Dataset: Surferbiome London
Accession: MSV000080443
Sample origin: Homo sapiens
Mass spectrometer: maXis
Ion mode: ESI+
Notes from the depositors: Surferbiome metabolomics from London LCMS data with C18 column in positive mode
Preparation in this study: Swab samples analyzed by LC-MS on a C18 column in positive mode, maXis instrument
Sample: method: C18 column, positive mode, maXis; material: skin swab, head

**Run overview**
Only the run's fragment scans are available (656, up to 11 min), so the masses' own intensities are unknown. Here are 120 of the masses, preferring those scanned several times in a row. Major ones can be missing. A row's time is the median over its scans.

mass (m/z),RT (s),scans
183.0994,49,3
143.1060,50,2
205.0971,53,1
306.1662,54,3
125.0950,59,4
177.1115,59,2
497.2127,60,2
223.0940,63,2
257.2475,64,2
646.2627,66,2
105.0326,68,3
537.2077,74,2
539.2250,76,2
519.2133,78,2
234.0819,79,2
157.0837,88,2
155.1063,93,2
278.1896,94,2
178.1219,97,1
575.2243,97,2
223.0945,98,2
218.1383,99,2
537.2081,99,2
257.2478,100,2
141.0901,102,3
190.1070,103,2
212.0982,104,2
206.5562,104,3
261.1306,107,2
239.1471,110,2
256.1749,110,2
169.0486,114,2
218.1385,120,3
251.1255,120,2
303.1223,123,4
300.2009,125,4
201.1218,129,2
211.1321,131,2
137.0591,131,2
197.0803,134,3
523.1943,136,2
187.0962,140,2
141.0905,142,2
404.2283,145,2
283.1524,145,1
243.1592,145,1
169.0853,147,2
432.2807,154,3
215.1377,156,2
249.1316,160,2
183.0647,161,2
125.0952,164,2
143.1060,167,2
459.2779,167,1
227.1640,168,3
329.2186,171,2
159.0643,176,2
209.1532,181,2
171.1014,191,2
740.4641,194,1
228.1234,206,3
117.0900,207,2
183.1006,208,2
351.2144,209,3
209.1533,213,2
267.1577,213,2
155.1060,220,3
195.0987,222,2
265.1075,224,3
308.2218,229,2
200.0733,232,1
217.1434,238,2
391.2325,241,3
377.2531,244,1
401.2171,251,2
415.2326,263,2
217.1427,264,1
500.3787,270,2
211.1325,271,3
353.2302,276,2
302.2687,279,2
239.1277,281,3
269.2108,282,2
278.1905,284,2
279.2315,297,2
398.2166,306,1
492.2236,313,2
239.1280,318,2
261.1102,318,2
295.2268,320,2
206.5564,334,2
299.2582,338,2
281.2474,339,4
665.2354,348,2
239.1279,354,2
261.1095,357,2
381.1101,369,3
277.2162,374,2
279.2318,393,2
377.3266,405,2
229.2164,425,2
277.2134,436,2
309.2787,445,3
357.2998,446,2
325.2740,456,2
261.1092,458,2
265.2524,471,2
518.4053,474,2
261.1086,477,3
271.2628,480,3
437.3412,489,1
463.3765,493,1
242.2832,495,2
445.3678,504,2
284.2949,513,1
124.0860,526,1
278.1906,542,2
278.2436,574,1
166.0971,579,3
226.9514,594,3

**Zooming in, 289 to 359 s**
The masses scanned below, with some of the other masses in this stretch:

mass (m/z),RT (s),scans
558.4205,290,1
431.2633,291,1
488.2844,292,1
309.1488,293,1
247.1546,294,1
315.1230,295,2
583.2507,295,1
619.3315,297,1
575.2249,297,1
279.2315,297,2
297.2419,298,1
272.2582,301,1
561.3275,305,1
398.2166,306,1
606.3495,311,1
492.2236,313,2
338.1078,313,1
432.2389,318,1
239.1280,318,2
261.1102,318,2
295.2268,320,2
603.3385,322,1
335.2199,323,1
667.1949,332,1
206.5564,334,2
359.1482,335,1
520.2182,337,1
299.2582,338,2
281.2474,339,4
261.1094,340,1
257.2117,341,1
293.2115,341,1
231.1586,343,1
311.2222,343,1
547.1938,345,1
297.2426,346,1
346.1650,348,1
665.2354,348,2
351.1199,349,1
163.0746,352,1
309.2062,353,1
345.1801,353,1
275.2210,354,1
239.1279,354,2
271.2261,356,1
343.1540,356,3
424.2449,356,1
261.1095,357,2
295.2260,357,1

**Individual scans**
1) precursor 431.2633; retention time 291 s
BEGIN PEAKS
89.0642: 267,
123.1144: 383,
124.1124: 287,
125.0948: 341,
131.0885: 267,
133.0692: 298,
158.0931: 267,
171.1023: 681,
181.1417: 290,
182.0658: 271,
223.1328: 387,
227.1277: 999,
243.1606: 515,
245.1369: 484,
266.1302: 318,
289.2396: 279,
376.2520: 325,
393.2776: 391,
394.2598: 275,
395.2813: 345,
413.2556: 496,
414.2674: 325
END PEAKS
Low-mass fragments fit 124.1124 C8H14N+. Formula: undetermined. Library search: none.

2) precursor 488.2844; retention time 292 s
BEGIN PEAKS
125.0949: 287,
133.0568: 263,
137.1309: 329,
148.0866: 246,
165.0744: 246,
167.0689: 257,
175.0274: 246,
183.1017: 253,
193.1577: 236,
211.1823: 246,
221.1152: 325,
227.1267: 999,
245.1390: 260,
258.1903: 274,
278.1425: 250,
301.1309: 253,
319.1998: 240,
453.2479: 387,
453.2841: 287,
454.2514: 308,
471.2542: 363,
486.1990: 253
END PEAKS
Losses from the precursor: NH3 to 471.2542. Formula: undetermined. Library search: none.

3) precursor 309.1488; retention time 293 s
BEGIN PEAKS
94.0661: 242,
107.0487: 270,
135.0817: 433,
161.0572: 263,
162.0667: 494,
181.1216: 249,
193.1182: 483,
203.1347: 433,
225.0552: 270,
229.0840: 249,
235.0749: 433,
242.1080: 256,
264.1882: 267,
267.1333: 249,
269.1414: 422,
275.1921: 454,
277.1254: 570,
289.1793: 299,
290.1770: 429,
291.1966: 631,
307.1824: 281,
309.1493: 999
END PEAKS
Ion formula probably C20H21O3+. This scan alone may not settle the call. Some main peaks are unassigned, so the spectrum may be mixed.

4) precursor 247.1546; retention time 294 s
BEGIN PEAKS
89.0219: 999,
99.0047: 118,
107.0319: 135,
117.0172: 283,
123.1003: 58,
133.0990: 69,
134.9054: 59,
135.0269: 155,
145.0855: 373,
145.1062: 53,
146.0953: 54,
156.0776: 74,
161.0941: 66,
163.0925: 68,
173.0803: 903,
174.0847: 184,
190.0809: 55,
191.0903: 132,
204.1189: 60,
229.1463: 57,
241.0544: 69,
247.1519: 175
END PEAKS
Likely formula C12H22O5 ([M+H]+, ion C12H23O5+). This scan alone may not settle the call. (p = 0.91).
Chance of each structure for C12H22O5 [M+H]+:
0.17 dibutyl (s)-malate, CCCCOC(=O)CC(O)C(=O)OCCCC
0.05 butyl 2-(2-butoxy-2-oxoethoxy)acetate, CCCCOC(=O)COCC(=O)OCCCC
0.78 not listed
Annotated peaks:
247.1519 C12H23O5+ precursor
191.0903 C8H15O5+ (loss of C4H8)
173.0803 C8H13O4+ (loss of C4H10O)
145.0855 C7H13O3+
117.0172 C4H5O4+

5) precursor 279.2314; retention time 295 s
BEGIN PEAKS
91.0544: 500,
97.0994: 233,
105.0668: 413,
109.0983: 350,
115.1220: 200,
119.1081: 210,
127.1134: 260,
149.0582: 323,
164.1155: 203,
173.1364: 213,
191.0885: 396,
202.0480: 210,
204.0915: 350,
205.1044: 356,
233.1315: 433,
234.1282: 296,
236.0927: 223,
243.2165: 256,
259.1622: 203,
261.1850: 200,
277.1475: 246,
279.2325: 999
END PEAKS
Ion formula probably C18H31O2+. This scan alone may not settle the call. Some main peaks are unassigned, so the spectrum may be mixed.

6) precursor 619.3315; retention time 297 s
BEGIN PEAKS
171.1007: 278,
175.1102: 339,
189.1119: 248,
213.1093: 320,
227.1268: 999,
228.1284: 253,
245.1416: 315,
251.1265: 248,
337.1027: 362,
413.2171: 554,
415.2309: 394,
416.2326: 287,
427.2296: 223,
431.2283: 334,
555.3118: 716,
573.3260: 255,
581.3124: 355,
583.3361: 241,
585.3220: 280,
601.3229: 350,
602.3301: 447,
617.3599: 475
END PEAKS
Formula only (level 4): C30H41F3N8O3, [M+H]+.
Annotated peaks:
602.3301 C30H41F3N8O2+•
601.3229 C30H40F3N8O2+ (loss of H2O)
573.3260 C29H40F3N8O+ (loss of CH2O2)
245.1416 C7H19F2N4O3+
227.1268 C13H15N4+
189.1119 C10H13N4+
171.1007 C9H15O3+

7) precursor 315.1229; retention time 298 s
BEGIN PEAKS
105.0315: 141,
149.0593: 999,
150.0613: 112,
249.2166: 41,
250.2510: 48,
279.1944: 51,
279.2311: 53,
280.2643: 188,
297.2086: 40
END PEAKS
Likely formula C18H18O5 ([M+H]+, ion C18H19O5+). (p = 0.81).
Chance of each structure for C18H18O5 [M+H]+:
0.32 Diethylene glycol dibenzoate, O=C(OCCOCCOC(=O)c1ccccc1)c1ccccc1
0.68 not listed
Annotated peaks:
149.0593 C9H9O2+

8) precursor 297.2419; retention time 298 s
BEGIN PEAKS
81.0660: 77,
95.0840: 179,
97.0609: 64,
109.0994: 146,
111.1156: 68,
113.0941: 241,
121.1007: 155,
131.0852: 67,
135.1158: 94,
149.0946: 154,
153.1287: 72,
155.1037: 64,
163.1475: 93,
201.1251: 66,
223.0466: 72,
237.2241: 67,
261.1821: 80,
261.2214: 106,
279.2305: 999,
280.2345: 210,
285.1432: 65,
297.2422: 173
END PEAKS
Ion formula C18H33O3+; adduct and structure open. (p = 1.00).
Annotated peaks:
297.2422 C18H33O3+ precursor
279.2305 C18H31O2+ (loss of H2O)
261.2214 C18H29O+ (loss of 2 H2O)
163.1475 C12H19+
149.0946 C10H13O+
135.1158 C10H15+
131.0852 C10H11+
121.1007 C9H13+
111.1156 C8H15+

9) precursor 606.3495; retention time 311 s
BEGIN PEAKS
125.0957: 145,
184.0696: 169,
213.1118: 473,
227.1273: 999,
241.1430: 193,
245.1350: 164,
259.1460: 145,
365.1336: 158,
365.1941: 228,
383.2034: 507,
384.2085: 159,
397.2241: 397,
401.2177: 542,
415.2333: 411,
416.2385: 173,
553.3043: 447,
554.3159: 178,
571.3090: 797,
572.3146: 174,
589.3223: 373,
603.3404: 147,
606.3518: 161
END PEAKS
Ion formula C29H52NO12+; adduct and structure open. (p = 0.98). Likely class: Glycerolipids.
Annotated peaks:
606.3518 C29H52NO12+ precursor
589.3223 C29H49O12+ (loss of NH3)
571.3090 C29H47O11+ (loss of H2O + NH3)
554.3159 C25H48NO12+ (loss of C4H4)
415.2333 C21H35O8+
401.2177 C20H33O8+
383.2034 C20H31O7+
259.1460 C20H19+
241.1430 C13H21O4+
227.1273 C12H19O4+
213.1118 C11H17O4+
125.0957 C8H13O+

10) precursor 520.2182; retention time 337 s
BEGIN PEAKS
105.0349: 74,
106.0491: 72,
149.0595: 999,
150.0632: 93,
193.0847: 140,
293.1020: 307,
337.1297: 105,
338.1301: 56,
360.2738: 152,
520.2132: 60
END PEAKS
Likely formula C26H30O10 ([M+NH4]+, ion C26H34NO10+). (p = 0.92). Likely class: Benzene and substituted derivatives.
Chance of each structure for C26H30O10 [M+NH4]+:
0.23 O=C(CCC(=O)OCCOCCOC(=O)c1ccccc1)OCCOCCOC(=O)c1ccccc1 (in silico)
0.77 not listed
Annotated peaks:
520.2132 C26H34NO10+ precursor
337.1297 C20H19NO4+•
293.1020 C15H17O6+
193.0847 C11H13O3+
149.0595 C9H9O2+

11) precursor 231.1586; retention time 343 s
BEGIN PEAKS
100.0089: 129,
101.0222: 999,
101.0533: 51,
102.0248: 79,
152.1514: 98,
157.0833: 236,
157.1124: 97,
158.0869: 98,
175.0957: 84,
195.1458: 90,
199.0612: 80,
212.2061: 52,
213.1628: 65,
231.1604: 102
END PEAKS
[M+H]+ of C12H22O4; best candidate, uncertain: Dibutyl succinate, CCCCOC(=O)CCC(=O)OCCCC. This scan alone may not settle the call. (p = 0.70).
Chance of each structure for C12H22O4 [M+H]+:
0.70 Dibutyl succinate, CCCCOC(=O)CCC(=O)OCCCC
0.30 not listed
Annotated peaks:
231.1604 C12H23O4+ precursor
175.0957 C8H15O4+ (loss of C4H8)
101.0222 C4H5O3+

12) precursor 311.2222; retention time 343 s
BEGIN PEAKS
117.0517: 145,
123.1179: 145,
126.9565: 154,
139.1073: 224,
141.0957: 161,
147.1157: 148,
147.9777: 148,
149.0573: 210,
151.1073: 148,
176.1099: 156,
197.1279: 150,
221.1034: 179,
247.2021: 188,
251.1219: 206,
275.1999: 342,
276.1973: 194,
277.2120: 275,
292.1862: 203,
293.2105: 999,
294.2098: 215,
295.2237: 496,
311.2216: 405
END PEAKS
Ion formula C18H31O4+; adduct and structure open. Some main peaks are unassigned, so the spectrum may be mixed.

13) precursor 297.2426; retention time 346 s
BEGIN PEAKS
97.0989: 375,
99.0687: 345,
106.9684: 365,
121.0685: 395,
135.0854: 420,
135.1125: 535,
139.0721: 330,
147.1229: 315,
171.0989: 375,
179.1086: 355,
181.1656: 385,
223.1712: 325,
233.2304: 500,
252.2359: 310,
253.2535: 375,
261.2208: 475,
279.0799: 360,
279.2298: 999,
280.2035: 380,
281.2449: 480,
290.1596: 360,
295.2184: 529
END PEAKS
Ion formula C18H33O3+; adduct and structure open. Some main peaks are unassigned, so the spectrum may be mixed.

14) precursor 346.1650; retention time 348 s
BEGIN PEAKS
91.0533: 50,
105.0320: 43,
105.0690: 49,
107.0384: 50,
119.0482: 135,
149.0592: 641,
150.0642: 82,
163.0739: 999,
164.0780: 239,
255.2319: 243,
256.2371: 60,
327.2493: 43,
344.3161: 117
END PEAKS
Ion formula C19H24NO5+; adduct and structure open. This scan alone may not settle the call. (p = 0.92).
Annotated peaks:
163.0739 C10H11O2+
149.0592 C9H9O2+
119.0482 C8H7O+
105.0690 C8H9+
91.0533 C7H7+

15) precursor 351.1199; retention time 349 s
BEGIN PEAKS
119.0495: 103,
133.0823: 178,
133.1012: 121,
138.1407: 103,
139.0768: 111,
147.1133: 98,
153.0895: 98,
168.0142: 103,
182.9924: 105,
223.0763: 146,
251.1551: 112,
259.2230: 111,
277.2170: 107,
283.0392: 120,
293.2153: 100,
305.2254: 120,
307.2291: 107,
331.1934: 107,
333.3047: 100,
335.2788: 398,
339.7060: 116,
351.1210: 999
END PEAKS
Ion formula probably C19H20NaO5+. This ion alone may not settle the call.

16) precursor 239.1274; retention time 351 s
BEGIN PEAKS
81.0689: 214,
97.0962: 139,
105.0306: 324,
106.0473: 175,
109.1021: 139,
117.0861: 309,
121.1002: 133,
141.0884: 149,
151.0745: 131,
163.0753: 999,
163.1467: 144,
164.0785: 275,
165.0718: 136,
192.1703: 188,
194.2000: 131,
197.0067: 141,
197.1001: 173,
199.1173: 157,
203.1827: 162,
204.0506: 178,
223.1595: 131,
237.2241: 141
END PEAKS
Likely formula C13H18O4 ([M+H]+, ion C13H19O4+). Some main peaks are unassigned, so the spectrum may be mixed.

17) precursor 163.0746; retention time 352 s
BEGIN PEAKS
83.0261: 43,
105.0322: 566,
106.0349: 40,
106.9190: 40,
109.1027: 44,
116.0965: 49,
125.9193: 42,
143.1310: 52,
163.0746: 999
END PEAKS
Likely formula C10H10O2 ([M+H]+, ion C10H11O2+). This scan alone may not settle the call. (p = 0.72).
Chance of each structure for C10H10O2 [M+H]+:
0.35 Benzoylacetone, CC(=O)CC(=O)c1ccccc1
0.28 Allyl benzoate, C=CCOC(=O)c1ccccc1
0.37 not listed
Annotated peaks:
163.0746 C10H11O2+ precursor
105.0322 C7H5O+ (loss of C3H6O)

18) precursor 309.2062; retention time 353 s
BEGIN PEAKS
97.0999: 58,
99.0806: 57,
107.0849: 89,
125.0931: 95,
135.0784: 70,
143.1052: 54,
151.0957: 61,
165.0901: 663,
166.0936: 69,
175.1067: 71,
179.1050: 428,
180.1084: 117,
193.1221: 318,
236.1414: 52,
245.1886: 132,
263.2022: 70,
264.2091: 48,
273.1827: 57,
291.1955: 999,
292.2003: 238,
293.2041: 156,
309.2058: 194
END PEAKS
A weak lead: FA 18:4;O2, C18H28O4, [M+H]+. (p = 0.57).
Annotated peaks:
309.2058 C18H29O4+ precursor
291.1955 C18H27O3+ (loss of H2O)
273.1827 C18H25O2+ (loss of 2 H2O)
245.1886 C17H25O+ (loss of CH2O2 + H2O)
193.1221 C12H17O2+
179.1050 C11H15O2+
165.0901 C10H13O2+
151.0957 C6H15O4+
143.1052 C8H15O2+
107.0849 C8H11+
99.0806 C6H11O+
97.0999 C7H13+

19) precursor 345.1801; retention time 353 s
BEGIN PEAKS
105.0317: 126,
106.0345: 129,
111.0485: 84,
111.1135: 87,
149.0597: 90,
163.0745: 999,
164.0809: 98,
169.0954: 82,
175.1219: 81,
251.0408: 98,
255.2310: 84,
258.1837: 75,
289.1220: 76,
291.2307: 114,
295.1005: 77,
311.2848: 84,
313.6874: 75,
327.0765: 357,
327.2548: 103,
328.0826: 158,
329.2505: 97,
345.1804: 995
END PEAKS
[M+Na]+ of C15H31O5P; best candidate, uncertain: butyl 3-dibutoxyphosphorylpropanoate, CCCCOC(=O)CCP(=O)(OCCCC)OCCCC. (p = 0.65). Likely class: Organic phosphonic acids and derivatives. This ion alone may not settle the call.
Annotated peaks:
345.1804 C15H31NaO5P+ precursor
163.0745 C10H11O2+
149.0597 C9H9O2+

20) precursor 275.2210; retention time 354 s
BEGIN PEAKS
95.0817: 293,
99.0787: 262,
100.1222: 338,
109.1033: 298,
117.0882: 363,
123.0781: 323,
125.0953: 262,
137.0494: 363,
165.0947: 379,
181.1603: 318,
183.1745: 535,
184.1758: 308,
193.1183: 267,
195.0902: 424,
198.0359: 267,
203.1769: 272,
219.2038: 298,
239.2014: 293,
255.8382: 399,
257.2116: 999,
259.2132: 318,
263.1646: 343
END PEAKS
A weak lead: MG 12:0, C15H30O4, [M+H]+. Some main peaks are unassigned, so the spectrum may be mixed.

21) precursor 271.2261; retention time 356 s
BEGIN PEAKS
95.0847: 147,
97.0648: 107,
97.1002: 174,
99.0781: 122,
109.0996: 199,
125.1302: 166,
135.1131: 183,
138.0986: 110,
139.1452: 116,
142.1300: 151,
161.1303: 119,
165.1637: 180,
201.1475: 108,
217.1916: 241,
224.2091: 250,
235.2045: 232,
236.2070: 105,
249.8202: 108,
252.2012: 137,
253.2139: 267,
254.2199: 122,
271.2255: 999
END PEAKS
Ion formula probably C16H31O3+.

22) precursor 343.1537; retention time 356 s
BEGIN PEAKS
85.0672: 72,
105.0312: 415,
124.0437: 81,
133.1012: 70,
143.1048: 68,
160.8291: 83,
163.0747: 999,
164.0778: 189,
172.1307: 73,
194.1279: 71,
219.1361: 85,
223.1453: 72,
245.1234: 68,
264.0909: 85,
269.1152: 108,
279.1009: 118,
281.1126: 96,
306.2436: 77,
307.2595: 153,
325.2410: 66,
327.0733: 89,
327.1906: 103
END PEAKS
[M+H]+ of C20H22O5; probably Di(propylene glycol) dibenzoate, CC(COCC(C)OC(=O)c1ccccc1)OC(=O)c1ccccc1 or a near isomer. (p = 0.74). Likely class: Benzene and substituted derivatives.
Chance of each structure for C20H22O5 [M+H]+:
0.43 Di(propylene glycol) dibenzoate, CC(COCC(C)OC(=O)c1ccccc1)OC(=O)c1ccccc1
0.07 2-(2-benzoyloxypropoxy)propyl benzoate, CC(COC(=O)c1ccccc1)OCC(C)OC(=O)c1ccccc1
0.06 3-(3-benzoyloxypropoxy)propyl benzoate, O=C(OCCCOCCCOC(=O)c1ccccc1)c1ccccc1
0.03 3-(2-benzoyloxypropoxy)propyl benzoate, CC(COCCCOC(=O)c1ccccc1)OC(=O)c1ccccc1
0.41 not listed
Annotated peaks:
279.1009 C18H15O3+
269.1152 C17H17O3+ (loss of C3H6O2)
219.1361 C14H19O2+
163.0747 C10H11O2+
133.1012 C10H13+

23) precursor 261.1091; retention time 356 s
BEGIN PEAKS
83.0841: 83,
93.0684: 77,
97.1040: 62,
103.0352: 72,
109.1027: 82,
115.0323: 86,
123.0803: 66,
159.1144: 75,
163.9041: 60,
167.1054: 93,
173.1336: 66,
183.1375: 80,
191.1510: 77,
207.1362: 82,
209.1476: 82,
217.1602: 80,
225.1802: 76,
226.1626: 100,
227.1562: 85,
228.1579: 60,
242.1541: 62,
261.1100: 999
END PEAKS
Appears at about the same time as scan 16, and together they fit one molecule, C13H18O4, as [M+H]+ there and [M+Na]+ here. That would make the ion C13H18NaO4+.

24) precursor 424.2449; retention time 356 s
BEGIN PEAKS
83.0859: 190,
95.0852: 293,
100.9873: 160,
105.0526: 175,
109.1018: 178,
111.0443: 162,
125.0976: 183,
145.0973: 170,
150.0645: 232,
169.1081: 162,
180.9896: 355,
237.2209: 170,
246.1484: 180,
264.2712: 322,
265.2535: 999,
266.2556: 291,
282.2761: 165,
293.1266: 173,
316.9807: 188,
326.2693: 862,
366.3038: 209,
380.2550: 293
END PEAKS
Ion formula probably C19H39NO7P+. This scan alone may not settle the call.

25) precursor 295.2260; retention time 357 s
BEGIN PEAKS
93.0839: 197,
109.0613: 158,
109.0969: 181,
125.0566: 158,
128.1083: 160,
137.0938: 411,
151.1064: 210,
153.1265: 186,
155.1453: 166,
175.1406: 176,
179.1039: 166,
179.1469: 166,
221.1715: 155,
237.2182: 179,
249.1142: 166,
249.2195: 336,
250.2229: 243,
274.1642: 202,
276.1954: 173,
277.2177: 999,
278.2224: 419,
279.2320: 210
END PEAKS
Ion formula probably C18H31O3+. Some main peaks are unassigned, so the spectrum may be mixed.

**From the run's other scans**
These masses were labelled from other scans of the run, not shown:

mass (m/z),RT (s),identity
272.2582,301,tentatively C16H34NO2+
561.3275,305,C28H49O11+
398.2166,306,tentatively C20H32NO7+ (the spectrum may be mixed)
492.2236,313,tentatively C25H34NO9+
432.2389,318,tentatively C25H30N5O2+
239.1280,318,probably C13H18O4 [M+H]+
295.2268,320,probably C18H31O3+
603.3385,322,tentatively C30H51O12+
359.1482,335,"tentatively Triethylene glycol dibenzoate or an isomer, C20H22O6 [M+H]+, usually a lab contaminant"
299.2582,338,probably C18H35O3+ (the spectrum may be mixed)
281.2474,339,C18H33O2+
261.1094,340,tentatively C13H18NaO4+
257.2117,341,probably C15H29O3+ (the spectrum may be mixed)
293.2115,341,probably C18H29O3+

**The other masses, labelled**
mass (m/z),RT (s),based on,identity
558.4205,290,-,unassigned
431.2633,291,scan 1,unassigned
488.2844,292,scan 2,unassigned
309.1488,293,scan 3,tentatively C20H21O3+ (the spectrum may be mixed)
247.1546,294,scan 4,probably C12H22O5 [M+H]+
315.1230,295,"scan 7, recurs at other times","probably C18H18O5 [M+H]+ (perhaps background, or a peak's tail)"
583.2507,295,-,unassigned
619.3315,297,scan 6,probably C30H41F3N8O3 [M+H]+
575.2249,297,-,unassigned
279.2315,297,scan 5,tentatively C18H31O2+ (the spectrum may be mixed)
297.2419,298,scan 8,C18H33O3+
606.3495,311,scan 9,C29H52NO12+
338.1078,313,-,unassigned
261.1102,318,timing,probably [M+Na]+ of the molecule that gives 239.1280 (C13H18O4)
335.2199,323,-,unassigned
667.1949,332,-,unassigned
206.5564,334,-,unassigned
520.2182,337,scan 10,probably C26H30O10 [M+NH4]+
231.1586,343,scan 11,"tentatively Dibutyl succinate, C12H22O4 [M+H]+, usually a lab contaminant"
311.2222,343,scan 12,probably C18H31O4+ (the spectrum may be mixed)
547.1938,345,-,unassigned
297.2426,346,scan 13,probably C18H33O3+ (the spectrum may be mixed)
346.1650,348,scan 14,probably C19H24NO5+
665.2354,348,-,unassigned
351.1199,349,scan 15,tentatively C19H20NaO5+
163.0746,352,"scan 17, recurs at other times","probably C10H10O2 [M+H]+ (perhaps background, or a peak's tail)"
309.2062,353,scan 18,"tentatively FA 18:4;O2, C18H28O4 [M+H]+"
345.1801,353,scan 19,"tentatively butyl 3-dibutoxyphosphorylpropanoate, C15H31O5P [M+Na]+, usually a lab contaminant"
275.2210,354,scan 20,"tentatively MG 12:0, C15H30O4 [M+H]+ (the spectrum may be mixed)"
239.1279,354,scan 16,probably C13H18O4 [M+H]+ (the spectrum may be mixed)
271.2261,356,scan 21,tentatively C16H31O3+
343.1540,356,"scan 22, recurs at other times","likely Di(propylene glycol) dibenzoate or an isomer, C20H22O5 [M+H]+, usually a lab contaminant (perhaps background, or a peak's tail)"
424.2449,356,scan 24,tentatively C19H39NO7P+
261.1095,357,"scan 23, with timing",probably [M+Na]+ of the molecule that gives 239.1279 (C13H18O4)
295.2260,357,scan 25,tentatively C18H31O3+ (the spectrum may be mixed)

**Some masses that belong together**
- At 318 s, 2 masses probably come from one molecule, C13H18O4: 239.1280 [M+H]+ and 261.1102 [M+Na]+.
- At 354 s, 2 masses probably come from one molecule, C13H18O4: 239.1279 [M+H]+ and 261.1095 [M+Na]+.